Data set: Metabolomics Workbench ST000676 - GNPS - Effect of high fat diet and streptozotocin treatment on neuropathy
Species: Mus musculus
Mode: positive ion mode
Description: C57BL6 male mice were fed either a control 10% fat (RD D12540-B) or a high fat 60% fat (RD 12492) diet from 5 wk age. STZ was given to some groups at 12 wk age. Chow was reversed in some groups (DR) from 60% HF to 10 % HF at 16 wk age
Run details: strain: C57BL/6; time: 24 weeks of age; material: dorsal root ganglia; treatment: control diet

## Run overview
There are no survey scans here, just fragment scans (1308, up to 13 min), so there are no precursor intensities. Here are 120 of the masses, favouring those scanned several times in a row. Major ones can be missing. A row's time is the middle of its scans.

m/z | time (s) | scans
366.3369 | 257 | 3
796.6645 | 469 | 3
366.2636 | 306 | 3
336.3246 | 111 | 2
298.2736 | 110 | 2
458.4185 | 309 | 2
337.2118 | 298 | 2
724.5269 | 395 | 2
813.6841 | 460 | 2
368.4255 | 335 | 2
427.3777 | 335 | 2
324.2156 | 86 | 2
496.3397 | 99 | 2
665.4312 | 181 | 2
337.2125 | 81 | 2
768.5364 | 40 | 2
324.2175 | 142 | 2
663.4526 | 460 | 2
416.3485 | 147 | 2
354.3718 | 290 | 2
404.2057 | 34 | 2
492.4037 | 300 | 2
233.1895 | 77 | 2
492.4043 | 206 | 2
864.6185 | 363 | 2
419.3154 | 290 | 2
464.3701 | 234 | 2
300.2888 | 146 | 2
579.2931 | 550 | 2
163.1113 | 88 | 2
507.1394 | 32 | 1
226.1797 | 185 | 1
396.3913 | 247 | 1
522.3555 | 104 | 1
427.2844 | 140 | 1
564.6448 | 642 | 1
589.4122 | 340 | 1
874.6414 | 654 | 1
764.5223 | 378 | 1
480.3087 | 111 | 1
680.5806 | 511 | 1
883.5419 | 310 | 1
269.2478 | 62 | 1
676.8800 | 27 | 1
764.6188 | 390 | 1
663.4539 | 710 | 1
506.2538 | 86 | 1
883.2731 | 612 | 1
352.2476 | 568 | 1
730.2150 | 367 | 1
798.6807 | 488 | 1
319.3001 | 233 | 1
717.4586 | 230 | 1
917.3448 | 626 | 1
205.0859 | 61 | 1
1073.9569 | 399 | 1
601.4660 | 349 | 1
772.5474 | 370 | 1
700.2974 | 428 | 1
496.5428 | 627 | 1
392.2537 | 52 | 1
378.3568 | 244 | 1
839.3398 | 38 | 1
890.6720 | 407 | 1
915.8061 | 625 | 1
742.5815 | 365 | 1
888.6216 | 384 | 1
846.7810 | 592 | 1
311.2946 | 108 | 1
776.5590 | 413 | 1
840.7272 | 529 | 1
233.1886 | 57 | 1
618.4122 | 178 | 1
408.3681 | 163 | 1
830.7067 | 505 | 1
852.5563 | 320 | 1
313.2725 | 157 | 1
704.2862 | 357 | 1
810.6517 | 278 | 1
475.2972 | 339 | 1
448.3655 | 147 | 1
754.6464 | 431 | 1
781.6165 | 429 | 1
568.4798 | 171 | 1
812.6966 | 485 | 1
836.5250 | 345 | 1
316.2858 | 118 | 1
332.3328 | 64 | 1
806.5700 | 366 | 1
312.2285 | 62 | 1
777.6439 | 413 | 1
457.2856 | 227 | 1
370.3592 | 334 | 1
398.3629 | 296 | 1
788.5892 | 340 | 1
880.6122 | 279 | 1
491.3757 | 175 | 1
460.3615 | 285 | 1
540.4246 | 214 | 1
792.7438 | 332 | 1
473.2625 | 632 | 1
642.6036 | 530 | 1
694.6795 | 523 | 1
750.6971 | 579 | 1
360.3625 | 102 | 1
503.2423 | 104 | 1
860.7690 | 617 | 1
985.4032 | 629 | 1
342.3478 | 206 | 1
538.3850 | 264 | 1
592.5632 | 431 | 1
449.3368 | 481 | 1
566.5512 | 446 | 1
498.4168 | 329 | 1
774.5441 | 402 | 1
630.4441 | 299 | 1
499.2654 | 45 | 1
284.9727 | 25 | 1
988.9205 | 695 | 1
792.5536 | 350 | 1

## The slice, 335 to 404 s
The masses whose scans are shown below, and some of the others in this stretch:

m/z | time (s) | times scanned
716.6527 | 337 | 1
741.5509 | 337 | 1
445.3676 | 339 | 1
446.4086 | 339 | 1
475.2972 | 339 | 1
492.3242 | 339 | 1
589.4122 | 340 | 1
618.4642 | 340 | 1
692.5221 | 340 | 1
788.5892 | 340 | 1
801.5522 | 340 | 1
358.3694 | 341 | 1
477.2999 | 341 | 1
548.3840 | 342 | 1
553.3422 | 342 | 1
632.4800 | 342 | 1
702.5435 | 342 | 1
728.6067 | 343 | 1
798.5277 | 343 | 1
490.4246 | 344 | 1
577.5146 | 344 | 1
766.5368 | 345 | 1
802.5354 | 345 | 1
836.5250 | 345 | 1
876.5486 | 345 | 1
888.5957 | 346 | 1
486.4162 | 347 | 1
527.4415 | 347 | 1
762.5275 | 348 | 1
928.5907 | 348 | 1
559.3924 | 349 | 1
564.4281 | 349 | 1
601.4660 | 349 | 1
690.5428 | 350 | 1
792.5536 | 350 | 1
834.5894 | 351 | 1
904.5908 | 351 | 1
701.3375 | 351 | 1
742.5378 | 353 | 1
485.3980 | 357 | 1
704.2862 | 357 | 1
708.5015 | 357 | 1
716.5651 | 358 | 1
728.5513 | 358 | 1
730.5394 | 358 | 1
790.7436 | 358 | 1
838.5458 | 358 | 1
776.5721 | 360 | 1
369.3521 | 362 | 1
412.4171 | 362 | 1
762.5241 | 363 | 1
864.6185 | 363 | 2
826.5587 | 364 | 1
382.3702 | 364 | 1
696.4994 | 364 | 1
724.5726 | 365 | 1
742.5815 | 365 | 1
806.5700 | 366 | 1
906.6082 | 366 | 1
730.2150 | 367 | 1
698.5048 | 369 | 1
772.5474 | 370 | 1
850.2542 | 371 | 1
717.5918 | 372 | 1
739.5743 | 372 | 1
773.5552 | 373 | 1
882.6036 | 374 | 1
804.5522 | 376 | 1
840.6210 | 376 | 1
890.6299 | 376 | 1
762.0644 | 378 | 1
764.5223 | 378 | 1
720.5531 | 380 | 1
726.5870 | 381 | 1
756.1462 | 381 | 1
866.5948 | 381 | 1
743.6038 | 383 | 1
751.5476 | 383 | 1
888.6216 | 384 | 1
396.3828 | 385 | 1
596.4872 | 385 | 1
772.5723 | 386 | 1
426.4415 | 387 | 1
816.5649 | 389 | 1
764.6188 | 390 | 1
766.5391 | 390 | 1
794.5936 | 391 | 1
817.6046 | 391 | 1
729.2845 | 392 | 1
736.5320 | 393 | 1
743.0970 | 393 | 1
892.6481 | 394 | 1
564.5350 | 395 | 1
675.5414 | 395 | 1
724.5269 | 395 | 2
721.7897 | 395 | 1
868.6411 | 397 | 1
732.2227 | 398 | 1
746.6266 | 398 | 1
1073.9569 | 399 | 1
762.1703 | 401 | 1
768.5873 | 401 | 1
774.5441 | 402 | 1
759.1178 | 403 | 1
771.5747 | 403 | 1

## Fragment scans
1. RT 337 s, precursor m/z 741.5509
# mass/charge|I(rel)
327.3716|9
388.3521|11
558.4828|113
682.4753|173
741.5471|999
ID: Ion C39H79N2NaO7P+, likely [M+Na]+ of C39H79N2O7P; structure open. Confidence 0.87. Likely class: Sphingolipids.
Peaks:
- 327.3716 = C21H47N2+
- 682.4753 = C36H70NNaO7P+ loss of C3H9N
- 741.5471 = precursor

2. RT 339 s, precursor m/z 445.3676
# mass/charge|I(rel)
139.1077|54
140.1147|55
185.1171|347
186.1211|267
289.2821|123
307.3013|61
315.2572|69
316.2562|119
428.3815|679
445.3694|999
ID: Ion formula probably C29H49O3+. A better scan would help confirm this.

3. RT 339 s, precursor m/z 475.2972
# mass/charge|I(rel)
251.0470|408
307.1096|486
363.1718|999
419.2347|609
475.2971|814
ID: Tentatively bis(2,4-ditert-butylphenyl) hydrogen phosphate, CC(C)(C)c1ccc(OP(=O)(O)Oc2ccc(C(C)(C)C)cc2C(C)(C)C)c(C(C)(C)C)c1 (C28H43O4P, [M+H]+). Confidence 0.59. Likely class: Organic phosphoric acids and derivatives.
Peaks:
- 251.0470 = C12H12O4P+
- 307.1096 = C16H20O4P+ loss of C12H24
- 363.1718 = C20H28O4P+ loss of C8H16
- 419.2347 = C24H36O4P+ loss of C4H8
- 475.2971 = precursor
Structure candidates for C28H43O4P [M+H]+, most likely first:
- bis(2,4-ditert-butylphenyl) hydrogen phosphate, CC(C)(C)c1ccc(OP(=O)(O)Oc2ccc(C(C)(C)C)cc2C(C)(C)C)c(C(C)(C)C)c1: 0.59
- none of these: 0.41

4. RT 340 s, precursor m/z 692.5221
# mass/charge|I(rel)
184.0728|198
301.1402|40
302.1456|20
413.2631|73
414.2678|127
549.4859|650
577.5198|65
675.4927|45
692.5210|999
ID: Ion formula C37H75NO8P+; adduct and structure open. Confidence 0.92. Likely class: Glycerophospholipids.
Peaks:
- 184.0728 = C5H15NO4P+
- 301.1402 = C11H26O7P+
- 549.4859 = C35H65O4+
- 675.4927 = C37H72O8P+ loss of NH3
- 692.5210 = precursor

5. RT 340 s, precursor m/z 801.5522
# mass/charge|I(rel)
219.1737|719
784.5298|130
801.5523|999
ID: Tentatively Irganox 3114, CC(C)(C)c1cc(Cn2c(=O)n(Cc3cc(C(C)(C)C)c(O)c(C(C)(C)C)c3)c(=O)n(Cc3cc(C(C)(C)C)c(O)c(C(C)(C)C)c3)c2=O)cc(C(C)(C)C)c1O (C48H69N3O6, [M+NH4]+). Confidence 0.65. Likely class: Benzene and substituted derivatives.
Peaks:
- 219.1737 = C15H23O+
- 784.5298 = C48H70N3O6+ loss of NH3
- 801.5523 = precursor
Structure candidates for C48H69N3O6 [M+NH4]+, most likely first:
- Irganox 3114, CC(C)(C)c1cc(Cn2c(=O)n(Cc3cc(C(C)(C)C)c(O)c(C(C)(C)C)c3)c(=O)n(Cc3cc(C(C)(C)C)c(O)c(C(C)(C)C)c3)c2=O)cc(C(C)(C)C)c1O: 0.65
- none of these: 0.35

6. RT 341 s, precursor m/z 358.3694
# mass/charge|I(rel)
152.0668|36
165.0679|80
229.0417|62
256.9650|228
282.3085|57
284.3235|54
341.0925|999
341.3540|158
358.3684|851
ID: Ion formula C22H48NO2+; adduct and structure open. A better scan would help confirm this. Some main peaks are unassigned, so the spectrum may be mixed.

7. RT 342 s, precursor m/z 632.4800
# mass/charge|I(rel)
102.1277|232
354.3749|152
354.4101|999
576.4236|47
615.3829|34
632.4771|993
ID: Fragments with one fitting formula: 102.1277 C6H16N+. Tentative formulas, best first: C45H62NO+ 0.21. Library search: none.

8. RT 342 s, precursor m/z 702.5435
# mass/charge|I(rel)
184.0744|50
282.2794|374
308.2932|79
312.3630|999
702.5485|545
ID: Tentative formulas, best first: C39H77NO7P+ 0.81. Top candidate: [M+H]+ of C39H76NO7P. If C39H77NO7P+: fragment formulas: 312.3630 C21H46N+, 308.2932 C20H38NO+, 282.2794 C18H36NO+, 184.0744 C5H15NO4P+. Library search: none.

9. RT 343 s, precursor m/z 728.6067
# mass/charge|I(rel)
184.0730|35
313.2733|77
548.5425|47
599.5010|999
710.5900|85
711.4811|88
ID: Ion formula C42H82NO8+; adduct and structure open. Confidence 0.97. Likely class: Sphingolipids.
Peaks:
- 313.2733 = C19H37O3+
- 548.5425 = C36H70NO2+ loss of C6H12O6
- 599.5010 = C39H67O4+
- 710.5900 = C42H80NO7+ loss of H2O

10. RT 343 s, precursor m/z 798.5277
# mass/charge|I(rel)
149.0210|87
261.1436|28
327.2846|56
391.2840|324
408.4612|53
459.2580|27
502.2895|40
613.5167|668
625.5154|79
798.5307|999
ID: Fragments are those of a phosphatidylserine. Mass fits PS 37:4, C43H76NO10P, as [M+H]+. Only the total of carbons and double bonds is known.
Peaks:
- 391.2840 = C24H39O4+
- 613.5167 = C40H69O4+ loss of C3H8NO6P
- 798.5307 = precursor

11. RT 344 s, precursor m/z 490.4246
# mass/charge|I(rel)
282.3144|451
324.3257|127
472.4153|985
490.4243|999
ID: Ion formula C31H56NO3+; adduct and structure open. Confidence 0.98.
Peaks:
- 282.3144 = C19H40N+
- 324.3257 = C21H42NO+ loss of C10H14O2
- 472.4153 = C31H54NO2+ loss of H2O
- 490.4243 = precursor

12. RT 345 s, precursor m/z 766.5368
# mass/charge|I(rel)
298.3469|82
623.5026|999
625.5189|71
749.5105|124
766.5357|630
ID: Ion formula probably C43H77NO8P+. Confidence 0.65.
Peaks:
- 298.3469 = C20H44N+
- 625.5189 = C41H69O4+ loss of C2H8NO4P
- 749.5105 = C43H74O8P+ loss of NH3
- 766.5357 = precursor

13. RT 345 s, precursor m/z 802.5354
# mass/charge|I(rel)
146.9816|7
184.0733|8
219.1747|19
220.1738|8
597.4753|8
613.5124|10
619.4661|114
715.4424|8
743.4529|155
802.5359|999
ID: Ion formula probably C44H78NNaO8P+.

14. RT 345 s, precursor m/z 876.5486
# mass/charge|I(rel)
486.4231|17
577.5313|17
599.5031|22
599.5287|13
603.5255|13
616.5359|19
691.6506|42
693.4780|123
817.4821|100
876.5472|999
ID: Likely the lipid PC 42:10 (C50H80NO8P, [M+Na]+). Confidence 0.86.
Peaks:
- 817.4821 = C47H71NaO8P+ loss of C3H9N
- 876.5472 = precursor

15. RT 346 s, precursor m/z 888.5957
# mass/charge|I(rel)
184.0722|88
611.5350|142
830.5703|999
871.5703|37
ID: Ion C47H87NO12P+, likely [M+NH4]+ of C47H83O12P; structure open. A better scan would help confirm this. Confidence 0.76.
Peaks:
- 830.5703 = C45H83O11P+•

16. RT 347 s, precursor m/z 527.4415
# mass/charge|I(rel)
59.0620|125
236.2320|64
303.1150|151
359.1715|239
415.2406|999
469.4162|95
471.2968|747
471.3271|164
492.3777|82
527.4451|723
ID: Ion formula C30H59N2O5+; adduct and structure open. Another ion of the same compound would help confirm this.

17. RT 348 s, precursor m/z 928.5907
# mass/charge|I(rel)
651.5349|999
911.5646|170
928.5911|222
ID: Tentatively the lipid PI 40:6 (C49H83O13P, [M+NH4]+). Confidence 0.58.
Peaks:
- 911.5646 = C49H84O13P+ loss of NH3
- 928.5911 = precursor

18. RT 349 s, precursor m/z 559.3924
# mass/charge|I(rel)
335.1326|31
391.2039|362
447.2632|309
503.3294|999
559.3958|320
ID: Ion C34H56O4P+, likely [M+H]+ of C34H55O4P; structure open. Confidence 0.78.
Peaks:
- 391.2039 = C22H32O4P+ loss of C12H24
- 503.3294 = C30H48O4P+ loss of C4H8
- 559.3958 = precursor

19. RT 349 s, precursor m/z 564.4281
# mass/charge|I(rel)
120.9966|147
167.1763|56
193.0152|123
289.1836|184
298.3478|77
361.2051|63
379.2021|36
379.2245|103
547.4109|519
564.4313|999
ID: Ion formula C30H62NO6S+; adduct and structure open. A better scan would help confirm this.

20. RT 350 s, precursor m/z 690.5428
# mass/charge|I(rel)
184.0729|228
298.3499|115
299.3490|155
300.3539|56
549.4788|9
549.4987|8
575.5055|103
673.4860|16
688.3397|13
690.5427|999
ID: Level 3: PC O-30:1 | C38H76NO7P | [M+H]+.
Peaks:
- 184.0729 = C5H15NO4P+
- 575.5055 = C37H67O4+
- 690.5427 = precursor

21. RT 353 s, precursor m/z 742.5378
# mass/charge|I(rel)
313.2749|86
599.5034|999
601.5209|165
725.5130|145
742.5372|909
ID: [M+NH4]+ of C41H73O8P; a weak lead is CCCCCC=CCC=CCC=CCC=CCCCC(=O)OC(COC(=O)CCCCCCCCCCCCCCC)COP(=O)(O)OCC or something close to it. Confidence 0.52. Likely class: Glycerophospholipids.
Peaks:
- 313.2749 = C19H37O3+
- 599.5034 = C39H67O4+
- 601.5209 = C39H69O4+ loss of C2H8NO4P
- 725.5130 = C41H74O8P+ loss of NH3
- 742.5372 = precursor

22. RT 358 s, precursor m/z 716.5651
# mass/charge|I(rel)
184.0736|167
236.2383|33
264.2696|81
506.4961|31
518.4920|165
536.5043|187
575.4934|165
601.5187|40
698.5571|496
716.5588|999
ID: Mass differences fit H2O to 698.5571, C6H12O6 to 536.5043. No confident formula. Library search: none.

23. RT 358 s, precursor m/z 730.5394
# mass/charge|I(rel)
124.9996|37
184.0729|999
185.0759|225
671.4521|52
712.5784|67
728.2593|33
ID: Level 3: PC 32:2 | C40H76NO8P | [M+H]+.
Peaks:
- 184.0729 = C5H15NO4P+

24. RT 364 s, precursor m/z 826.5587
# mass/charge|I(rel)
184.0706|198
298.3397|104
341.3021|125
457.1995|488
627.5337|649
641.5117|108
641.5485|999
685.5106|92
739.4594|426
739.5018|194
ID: PS 39:4, C45H80NO10P, [M+H]+; phosphatidylserine by its class-specific fragments.
Peaks:
- 457.1995 = C22H34O8P+
- 627.5337 = C41H71O4+ loss of C4H10NO6P
- 641.5485 = C42H73O4+ loss of C3H8NO6P

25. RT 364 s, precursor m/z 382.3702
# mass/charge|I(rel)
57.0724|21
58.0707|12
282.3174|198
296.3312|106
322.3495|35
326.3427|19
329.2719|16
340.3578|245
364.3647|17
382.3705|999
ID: Ion formula probably C24H48NO2+. A better scan would help confirm this. Confidence 0.72.
Peaks:
- 296.3312 = C20H42N+ loss of C4H6O2
- 326.3427 = C21H44NO+ loss of C3H4O
- 340.3578 = C22H46NO+ loss of C2H2O
- 382.3705 = precursor

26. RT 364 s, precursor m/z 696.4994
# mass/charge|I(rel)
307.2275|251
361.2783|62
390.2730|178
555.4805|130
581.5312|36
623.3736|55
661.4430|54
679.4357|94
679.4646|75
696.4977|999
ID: Ion formula C39H71NO7P+; adduct and structure open. A better scan would help confirm this.

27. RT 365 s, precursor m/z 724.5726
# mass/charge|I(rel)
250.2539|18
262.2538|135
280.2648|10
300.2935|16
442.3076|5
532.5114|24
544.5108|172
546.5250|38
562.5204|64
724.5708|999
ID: Ion formula C42H78NO8+; adduct and structure open. Confidence 1.00. Likely class: Sphingolipids.
Peaks:
- 250.2539 = C17H32N+
- 262.2538 = C18H32N+
- 280.2648 = C18H34NO+
- 532.5114 = C35H66NO2+ loss of C7H12O6
- 544.5108 = C36H66NO2+ loss of C6H12O6
- 546.5250 = C36H68NO2+ loss of C6H10O6
- 562.5204 = C36H68NO3+ loss of C6H10O5
- 724.5708 = precursor

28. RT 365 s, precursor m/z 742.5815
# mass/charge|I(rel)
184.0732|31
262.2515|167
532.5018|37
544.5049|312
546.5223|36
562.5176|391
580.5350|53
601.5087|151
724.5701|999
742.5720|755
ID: Mass differences fit H2O to 724.5701, C6H12O6 to 562.5176. No confident formula. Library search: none. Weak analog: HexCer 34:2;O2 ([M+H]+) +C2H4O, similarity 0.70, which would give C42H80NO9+.

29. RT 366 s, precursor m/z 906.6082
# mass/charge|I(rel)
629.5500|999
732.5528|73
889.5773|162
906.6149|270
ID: PI 38:3, C47H85O13P, [M+NH4]+; phosphatidylinositol by its class-specific fragments. Only the total of carbons and double bonds is known.
Peaks:
- 629.5500 = C41H73O4+
- 732.5528 = C40H79NO8P+ loss of C7H10O5
- 889.5773 = C47H86O13P+ loss of NH3
- 906.6149 = precursor

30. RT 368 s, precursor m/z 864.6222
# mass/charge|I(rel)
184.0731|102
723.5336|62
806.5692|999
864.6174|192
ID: Ion formula probably C46H88NO13+. The selected precursor is its M+2 isotope peak.

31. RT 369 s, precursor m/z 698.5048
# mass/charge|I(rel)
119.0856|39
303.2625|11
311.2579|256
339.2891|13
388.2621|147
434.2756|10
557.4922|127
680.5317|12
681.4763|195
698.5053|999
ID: Mass differences fit NH3 to 681.4763. Fragments with one fitting formula: 119.0856 C9H11+. No confident formula. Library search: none.

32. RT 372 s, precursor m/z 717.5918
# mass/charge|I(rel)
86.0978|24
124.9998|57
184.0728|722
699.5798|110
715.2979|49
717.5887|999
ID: Lipid: SM 35:1;O2 (C40H81N2O6P, [M+H]+). Sum composition; the individual chains are not resolved.
Peaks:
- 124.9998 = C2H6O4P+
- 184.0728 = C5H15NO4P+
- 699.5798 = C40H80N2O5P+ loss of H2O
- 717.5887 = precursor

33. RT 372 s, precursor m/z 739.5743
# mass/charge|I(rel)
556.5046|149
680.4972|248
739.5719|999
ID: Elutes with scan 32, and the two masses fit one molecule, C40H81N2O6P, as [M+H]+ there and [M+Na]+ here. The ion is then C40H81N2NaO6P+.
Peaks:
- 556.5046 = C35H67NNaO2+ loss of C5H14NO4P
- 680.4972 = C37H72NNaO6P+ loss of C3H9N
- 739.5719 = precursor

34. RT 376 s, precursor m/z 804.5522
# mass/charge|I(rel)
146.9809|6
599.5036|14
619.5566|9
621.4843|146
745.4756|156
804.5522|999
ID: Ion C44H80NNaO8P+, likely [M+Na]+ of C44H80NO8P; structure open. Confidence 0.74.
Peaks:
- 146.9809 = C2H5NaO4P+
- 745.4756 = C41H71NaO8P+ loss of C3H9N
- 804.5522 = precursor

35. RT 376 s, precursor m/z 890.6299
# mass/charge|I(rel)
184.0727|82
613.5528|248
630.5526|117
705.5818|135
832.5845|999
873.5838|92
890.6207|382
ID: Ion formula probably C48H90NO11S+. The selected precursor is its M+2 isotope peak.

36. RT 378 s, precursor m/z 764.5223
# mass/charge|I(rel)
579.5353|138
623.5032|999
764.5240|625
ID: Ion formula C43H75NO8P+; adduct and structure open. Confidence 0.98. Likely class: Glycerophospholipids.
Peaks:
- 579.5353 = C37H71O4+ loss of C6H4NO4P
- 623.5032 = C41H67O4+ loss of C2H8NO4P
- 764.5240 = precursor

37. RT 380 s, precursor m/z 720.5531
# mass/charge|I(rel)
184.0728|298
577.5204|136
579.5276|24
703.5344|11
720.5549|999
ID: Ion formula C39H79NO8P+; adduct and structure open. Confidence 0.98.
Peaks:
- 184.0728 = C5H15NO4P+
- 577.5204 = C37H69O4+
- 720.5549 = precursor

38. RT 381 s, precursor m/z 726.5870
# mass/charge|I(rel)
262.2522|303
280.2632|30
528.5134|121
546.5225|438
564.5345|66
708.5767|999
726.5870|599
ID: Tentatively the lipid HexCer 36:2;O2 (C42H79NO8, [M+H]+). Confidence 0.63.
Peaks:
- 262.2522 = C18H32N+
- 528.5134 = C36H66NO+ loss of C6H14O7
- 546.5225 = C36H68NO2+ loss of C6H12O6
- 564.5345 = C36H70NO3+ loss of C6H10O5
- 708.5767 = C42H78NO7+ loss of H2O
- 726.5870 = precursor

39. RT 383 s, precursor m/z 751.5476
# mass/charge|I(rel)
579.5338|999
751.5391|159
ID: Ion formula probably C40H80O10P+.
Peaks:
- 579.5338 = C37H71O4+ loss of C3H9O6P

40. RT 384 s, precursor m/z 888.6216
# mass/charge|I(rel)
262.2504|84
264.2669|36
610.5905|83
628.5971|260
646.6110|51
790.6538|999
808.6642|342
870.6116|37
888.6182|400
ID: Tentatively the lipid SHexCer 42:3;O2 (C48H89NO11S, [M+H]+). Confidence 0.99.
Peaks:
- 610.5905 = C42H76NO+
- 646.6110 = C42H80NO3+
- 790.6538 = C48H88NO7+ loss of H2O4S
- 808.6642 = C48H90NO8+ loss of SO3
- 888.6182 = precursor

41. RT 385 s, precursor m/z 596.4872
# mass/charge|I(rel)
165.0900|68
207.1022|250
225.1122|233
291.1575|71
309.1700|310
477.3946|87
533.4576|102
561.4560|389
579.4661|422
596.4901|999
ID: Ion formula probably C35H66NO6+. Confidence 0.66.
Peaks:
- 165.0900 = C10H13O2+
- 207.1022 = C12H15O3+
- 225.1122 = C12H17O4+
- 291.1575 = C17H23O4+
- 309.1700 = C17H25O5+
- 477.3946 = C30H53O4+ loss of C5H13NO2
- 533.4576 = C34H61O4+ loss of CH5NO2
- 596.4901 = precursor

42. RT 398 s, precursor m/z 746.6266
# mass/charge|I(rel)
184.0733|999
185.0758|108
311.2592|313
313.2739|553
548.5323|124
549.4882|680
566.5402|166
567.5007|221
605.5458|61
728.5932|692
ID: Ion formula probably C42H86N2O6P+. The selected precursor is its M+1 isotope peak. Confidence 0.51.

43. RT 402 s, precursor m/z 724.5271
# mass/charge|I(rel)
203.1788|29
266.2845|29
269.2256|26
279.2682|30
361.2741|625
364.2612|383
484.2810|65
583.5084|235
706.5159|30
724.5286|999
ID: Tentatively the lipid PE O-36:5 (C41H74NO7P, [M+H]+). Confidence 0.59.
Peaks:
- 203.1788 = C15H23+
- 266.2845 = C18H36N+
- 269.2256 = C20H29+
- 279.2682 = C19H35O+
- 361.2741 = C23H37O3+
- 364.2612 = C18H39NO4P+
- 484.2810 = C25H43NO6P+
- 583.5084 = C39H67O3+ loss of C2H8NO4P
- 706.5159 = C41H73NO6P+ loss of H2O
- 724.5286 = precursor

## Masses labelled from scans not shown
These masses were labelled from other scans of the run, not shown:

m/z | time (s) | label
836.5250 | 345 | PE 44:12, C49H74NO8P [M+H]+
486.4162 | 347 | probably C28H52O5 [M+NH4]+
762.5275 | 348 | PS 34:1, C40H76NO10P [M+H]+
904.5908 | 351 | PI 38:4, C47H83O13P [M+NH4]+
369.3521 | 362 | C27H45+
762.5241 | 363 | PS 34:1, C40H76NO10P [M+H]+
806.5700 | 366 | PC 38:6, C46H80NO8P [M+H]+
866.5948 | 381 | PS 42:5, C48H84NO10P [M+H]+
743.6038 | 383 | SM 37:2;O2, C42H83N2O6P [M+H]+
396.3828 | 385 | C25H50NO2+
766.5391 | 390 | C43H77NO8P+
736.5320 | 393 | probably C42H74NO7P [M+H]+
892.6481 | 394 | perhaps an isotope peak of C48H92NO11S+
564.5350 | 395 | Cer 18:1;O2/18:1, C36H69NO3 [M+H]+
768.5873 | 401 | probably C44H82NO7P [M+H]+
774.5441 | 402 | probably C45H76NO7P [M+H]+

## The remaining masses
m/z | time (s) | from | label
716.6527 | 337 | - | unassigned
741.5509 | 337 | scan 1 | probably C39H79N2O7P [M+Na]+
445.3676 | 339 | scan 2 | tentatively C29H49O3+
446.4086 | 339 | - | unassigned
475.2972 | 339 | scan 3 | tentatively bis(2,4-ditert-butylphenyl) hydrogen phosphate, C28H43O4P [M+H]+, usually a lab contaminant
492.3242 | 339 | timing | probably [M+NH4]+ of the molecule that gives 475.2972 (C28H43O4P), usually a lab contaminant
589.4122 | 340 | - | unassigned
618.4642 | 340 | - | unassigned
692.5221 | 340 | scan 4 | C37H75NO8P+
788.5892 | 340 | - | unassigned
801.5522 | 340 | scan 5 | tentatively Irganox 3114, C48H69N3O6 [M+NH4]+, usually a lab contaminant
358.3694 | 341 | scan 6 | probably C22H48NO2+ (the spectrum may be mixed)
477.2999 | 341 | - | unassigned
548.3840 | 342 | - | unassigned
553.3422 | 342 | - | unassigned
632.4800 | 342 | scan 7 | unassigned
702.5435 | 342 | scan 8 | unassigned
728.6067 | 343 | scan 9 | C42H82NO8+
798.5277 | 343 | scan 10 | PS 37:4, C43H76NO10P [M+H]+
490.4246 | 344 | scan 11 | C31H56NO3+
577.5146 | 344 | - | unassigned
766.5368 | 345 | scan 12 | tentatively C43H77NO8P+
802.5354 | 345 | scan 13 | tentatively C44H78NNaO8P+
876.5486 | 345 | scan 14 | likely PC 42:10, C50H80NO8P [M+Na]+
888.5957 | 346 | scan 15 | probably C47H83O12P [M+NH4]+
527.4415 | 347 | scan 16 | probably C30H59N2O5+
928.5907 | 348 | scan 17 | tentatively PI 40:6, C49H83O13P [M+NH4]+
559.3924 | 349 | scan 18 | probably C34H55O4P [M+H]+
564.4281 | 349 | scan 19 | probably C30H62NO6S+
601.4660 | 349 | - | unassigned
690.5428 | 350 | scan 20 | PC O-30:1, C38H76NO7P [M+H]+
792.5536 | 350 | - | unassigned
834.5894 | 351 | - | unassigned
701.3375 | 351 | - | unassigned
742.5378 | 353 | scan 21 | tentatively CCCCCC=CCC=CCC=CCC=CCCCC(=O)OC(COC(=O)CCCCCCCCCCCCCCC)COP(=O)(O)OCC or an isomer, C41H73O8P [M+NH4]+
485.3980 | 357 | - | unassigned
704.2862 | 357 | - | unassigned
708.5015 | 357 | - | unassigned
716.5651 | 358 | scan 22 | unassigned
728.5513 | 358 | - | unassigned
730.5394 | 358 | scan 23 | PC 32:2, C40H76NO8P [M+H]+
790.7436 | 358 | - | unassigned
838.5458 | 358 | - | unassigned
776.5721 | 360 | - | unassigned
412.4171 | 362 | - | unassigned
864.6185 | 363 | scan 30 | perhaps an isotope peak of C46H88NO13+
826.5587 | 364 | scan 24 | PS 39:4, C45H80NO10P [M+H]+
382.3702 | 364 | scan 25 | tentatively C24H48NO2+
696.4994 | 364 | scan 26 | probably C39H71NO7P+
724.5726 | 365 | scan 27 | C42H78NO8+
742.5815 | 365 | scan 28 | unassigned
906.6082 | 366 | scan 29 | PI 38:3, C47H85O13P [M+NH4]+
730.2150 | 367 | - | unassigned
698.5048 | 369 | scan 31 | unassigned
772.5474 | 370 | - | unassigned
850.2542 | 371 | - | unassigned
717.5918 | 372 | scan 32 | SM 35:1;O2, C40H81N2O6P [M+H]+
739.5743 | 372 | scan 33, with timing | probably [M+Na]+ of the molecule that gives 717.5918 (SM 35:1;O2)
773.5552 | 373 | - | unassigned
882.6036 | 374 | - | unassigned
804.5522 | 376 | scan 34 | probably C44H80NO8P [M+Na]+
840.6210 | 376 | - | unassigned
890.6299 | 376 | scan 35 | perhaps an isotope peak of C48H90NO11S+
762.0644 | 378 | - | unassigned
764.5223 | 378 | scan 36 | C43H75NO8P+
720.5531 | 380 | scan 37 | C39H79NO8P+
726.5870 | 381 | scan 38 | tentatively HexCer 36:2;O2, C42H79NO8 [M+H]+
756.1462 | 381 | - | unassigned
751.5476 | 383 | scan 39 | tentatively C40H80O10P+
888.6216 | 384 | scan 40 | tentatively SHexCer 42:3;O2, C48H89NO11S [M+H]+
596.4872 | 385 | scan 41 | tentatively C35H66NO6+
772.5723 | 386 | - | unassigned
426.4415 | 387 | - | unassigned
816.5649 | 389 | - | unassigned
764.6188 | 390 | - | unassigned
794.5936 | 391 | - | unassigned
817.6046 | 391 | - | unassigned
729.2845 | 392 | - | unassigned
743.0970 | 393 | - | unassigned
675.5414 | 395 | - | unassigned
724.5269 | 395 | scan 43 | tentatively PE O-36:5, C41H74NO7P [M+H]+
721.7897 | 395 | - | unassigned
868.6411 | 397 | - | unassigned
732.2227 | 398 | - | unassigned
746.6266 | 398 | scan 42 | perhaps an isotope peak of C42H86N2O6P+
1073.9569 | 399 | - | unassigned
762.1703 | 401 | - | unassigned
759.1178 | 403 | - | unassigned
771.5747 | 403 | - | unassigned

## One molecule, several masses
- At 339 s, 2 masses probably come from one molecule, tentatively bis(2,4-ditert-butylphenyl) hydrogen phosphate (C28H43O4P), usually a lab contaminant: 475.2972 [M+H]+ and 492.3242 [M+NH4]+.
- At 372 s, 2 masses probably come from one molecule, SM 35:1;O2 (C40H81N2O6P): 717.5918 [M+H]+ and 739.5743 [M+Na]+.